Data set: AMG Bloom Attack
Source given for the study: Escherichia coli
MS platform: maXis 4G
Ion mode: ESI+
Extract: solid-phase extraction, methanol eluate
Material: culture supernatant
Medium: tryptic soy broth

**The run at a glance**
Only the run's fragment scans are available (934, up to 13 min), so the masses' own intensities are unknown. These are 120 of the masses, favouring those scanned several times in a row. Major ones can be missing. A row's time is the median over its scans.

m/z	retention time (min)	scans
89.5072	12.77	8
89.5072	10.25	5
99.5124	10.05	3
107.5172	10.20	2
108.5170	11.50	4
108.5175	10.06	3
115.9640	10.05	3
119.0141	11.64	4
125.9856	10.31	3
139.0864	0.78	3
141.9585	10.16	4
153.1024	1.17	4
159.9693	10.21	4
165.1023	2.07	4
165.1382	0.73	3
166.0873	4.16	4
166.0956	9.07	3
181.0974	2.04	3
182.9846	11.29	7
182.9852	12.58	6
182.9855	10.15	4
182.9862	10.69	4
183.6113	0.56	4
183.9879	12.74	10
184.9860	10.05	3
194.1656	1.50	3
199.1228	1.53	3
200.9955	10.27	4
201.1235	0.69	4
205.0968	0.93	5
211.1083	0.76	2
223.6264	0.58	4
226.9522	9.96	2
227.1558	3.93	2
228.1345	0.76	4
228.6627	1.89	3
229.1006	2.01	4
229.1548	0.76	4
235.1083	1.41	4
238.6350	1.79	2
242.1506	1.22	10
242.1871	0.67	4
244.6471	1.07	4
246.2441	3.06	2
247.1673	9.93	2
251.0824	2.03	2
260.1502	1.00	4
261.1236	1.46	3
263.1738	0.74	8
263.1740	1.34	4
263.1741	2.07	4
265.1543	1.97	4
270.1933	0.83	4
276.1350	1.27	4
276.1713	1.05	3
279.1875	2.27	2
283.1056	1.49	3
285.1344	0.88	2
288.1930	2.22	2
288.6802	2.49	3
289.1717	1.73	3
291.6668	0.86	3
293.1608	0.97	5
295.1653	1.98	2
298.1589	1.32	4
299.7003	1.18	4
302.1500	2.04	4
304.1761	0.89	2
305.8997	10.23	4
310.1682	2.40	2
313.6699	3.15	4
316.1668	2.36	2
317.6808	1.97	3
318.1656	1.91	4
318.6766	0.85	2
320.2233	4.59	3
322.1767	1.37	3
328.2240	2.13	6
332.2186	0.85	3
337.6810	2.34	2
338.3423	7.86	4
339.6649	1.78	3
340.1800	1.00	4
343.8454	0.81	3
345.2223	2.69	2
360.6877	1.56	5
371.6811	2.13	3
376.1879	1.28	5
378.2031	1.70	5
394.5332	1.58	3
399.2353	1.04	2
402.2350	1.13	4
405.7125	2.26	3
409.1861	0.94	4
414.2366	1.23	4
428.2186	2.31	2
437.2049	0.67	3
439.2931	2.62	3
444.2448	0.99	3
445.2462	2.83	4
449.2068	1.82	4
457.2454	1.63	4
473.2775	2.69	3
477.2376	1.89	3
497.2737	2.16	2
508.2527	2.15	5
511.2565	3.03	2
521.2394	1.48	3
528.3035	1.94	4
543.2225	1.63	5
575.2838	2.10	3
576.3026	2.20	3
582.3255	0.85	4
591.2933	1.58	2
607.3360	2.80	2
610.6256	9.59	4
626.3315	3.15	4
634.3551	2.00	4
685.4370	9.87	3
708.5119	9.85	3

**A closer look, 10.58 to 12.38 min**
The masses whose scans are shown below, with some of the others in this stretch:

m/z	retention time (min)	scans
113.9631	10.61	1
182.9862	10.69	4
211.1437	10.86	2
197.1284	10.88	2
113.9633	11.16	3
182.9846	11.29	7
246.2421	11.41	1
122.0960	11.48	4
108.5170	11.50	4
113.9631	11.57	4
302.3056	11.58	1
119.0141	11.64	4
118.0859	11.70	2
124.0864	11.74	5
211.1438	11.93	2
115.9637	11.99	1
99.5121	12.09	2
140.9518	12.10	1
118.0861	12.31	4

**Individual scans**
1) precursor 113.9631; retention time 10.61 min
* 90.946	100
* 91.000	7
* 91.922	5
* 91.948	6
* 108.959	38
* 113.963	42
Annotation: Reads as inorganic or metal-containing ion. (p = 0.80)

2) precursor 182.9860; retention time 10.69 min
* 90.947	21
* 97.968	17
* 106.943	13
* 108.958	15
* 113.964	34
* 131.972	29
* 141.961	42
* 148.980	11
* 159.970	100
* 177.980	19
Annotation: Reads as inorganic or metal-containing ion. (p = 0.80)

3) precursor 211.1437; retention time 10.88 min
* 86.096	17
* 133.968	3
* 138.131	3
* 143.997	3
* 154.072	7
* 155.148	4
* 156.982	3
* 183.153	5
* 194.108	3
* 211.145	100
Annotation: Best ion formula, uncertain: C11H19N2O2+.

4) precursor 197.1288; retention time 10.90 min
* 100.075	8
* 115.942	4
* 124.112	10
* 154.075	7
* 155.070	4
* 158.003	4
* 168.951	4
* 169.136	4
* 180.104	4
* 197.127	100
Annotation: Best ion formula, uncertain: C10H17N2O2+.

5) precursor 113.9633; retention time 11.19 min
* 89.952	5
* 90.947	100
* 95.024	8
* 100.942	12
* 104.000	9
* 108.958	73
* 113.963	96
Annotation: Reads as inorganic or metal-containing ion. (p = 0.80)

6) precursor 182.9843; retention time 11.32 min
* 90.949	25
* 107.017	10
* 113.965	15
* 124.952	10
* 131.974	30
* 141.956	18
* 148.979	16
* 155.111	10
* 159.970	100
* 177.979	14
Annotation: Reads as inorganic or metal-containing ion. This scan alone may not settle the call. (p = 0.78)

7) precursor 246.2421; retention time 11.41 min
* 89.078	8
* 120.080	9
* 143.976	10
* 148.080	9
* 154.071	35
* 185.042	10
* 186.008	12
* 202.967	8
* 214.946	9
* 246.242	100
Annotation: Best ion formula, uncertain: C14H32NO2+. This scan alone may not settle the call.

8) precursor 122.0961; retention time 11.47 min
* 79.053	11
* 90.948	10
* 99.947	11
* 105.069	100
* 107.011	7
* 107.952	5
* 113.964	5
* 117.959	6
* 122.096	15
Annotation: Composition C8H12N+; not identified further. This scan alone may not settle the call. (p = 0.96).
Assigned peaks:
79.053 C6H7+ (loss of C2H5N)
105.069 C8H9+ (loss of NH3)
122.096 precursor

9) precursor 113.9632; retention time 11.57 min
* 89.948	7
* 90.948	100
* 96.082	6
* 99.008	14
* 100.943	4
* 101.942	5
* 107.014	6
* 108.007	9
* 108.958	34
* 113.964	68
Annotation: Reads as inorganic or metal-containing ion. (p = 0.80)

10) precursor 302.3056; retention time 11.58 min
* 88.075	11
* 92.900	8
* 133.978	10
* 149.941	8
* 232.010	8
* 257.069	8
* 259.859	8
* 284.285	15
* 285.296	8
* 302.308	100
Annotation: Best ion formula, uncertain: C18H40NO2+. This scan alone may not settle the call.

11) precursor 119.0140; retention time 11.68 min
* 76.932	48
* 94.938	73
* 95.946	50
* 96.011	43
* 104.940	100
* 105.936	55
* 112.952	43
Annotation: Reads as inorganic or metal-containing ion. This scan alone may not settle the call. (p = 0.77)

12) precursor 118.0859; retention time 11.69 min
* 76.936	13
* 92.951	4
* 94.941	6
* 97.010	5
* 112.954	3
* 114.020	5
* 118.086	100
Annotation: Best ion formula, uncertain: C5H12NO2+. This scan alone may not settle the call.

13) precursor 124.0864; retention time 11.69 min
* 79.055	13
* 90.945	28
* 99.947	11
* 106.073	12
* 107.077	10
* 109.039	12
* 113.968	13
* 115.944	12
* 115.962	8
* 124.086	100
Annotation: Best ion formula, uncertain: C6H10N3+. This scan alone may not settle the call.

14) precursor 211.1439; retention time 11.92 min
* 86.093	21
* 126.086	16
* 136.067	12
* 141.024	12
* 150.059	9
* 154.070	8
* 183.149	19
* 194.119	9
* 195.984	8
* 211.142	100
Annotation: Best ion formula, uncertain: C11H19N2O2+.

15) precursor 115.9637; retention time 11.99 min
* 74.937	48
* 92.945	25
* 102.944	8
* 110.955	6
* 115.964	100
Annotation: Reads as inorganic or metal-containing ion. This scan alone may not settle the call. (p = 0.77)

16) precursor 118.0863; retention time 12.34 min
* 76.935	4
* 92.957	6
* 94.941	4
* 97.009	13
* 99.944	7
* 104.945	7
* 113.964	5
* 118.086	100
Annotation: Best ion formula, uncertain: C5H12NO2+. This scan alone may not settle the call.

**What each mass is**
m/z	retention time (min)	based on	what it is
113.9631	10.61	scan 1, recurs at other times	probably an inorganic or metal-containing ion (perhaps background, or a peak's tail)
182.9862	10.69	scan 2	probably an inorganic or metal-containing ion
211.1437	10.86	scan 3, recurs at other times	tentatively C11H19N2O2+ (perhaps background, or a peak's tail)
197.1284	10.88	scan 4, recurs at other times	tentatively C10H17N2O2+ (perhaps background, or a peak's tail)
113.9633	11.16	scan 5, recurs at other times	probably an inorganic or metal-containing ion (perhaps background, or a peak's tail)
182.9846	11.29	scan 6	probably an inorganic or metal-containing ion
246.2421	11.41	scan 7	tentatively C14H32NO2+
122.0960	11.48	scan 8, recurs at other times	probably C8H12N+ (perhaps background, or a peak's tail)
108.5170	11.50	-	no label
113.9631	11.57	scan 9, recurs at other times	probably an inorganic or metal-containing ion (perhaps background, or a peak's tail)
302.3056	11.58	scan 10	tentatively C18H40NO2+
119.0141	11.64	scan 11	probably an inorganic or metal-containing ion
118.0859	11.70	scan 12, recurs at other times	tentatively C5H12NO2+ (perhaps background, or a peak's tail)
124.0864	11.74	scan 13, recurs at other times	tentatively C6H10N3+ (perhaps background, or a peak's tail)
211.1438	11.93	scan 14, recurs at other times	tentatively C11H19N2O2+ (perhaps background, or a peak's tail)
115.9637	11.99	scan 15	probably an inorganic or metal-containing ion
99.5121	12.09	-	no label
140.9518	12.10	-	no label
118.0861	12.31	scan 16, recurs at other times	tentatively C5H12NO2+ (perhaps background, or a peak's tail)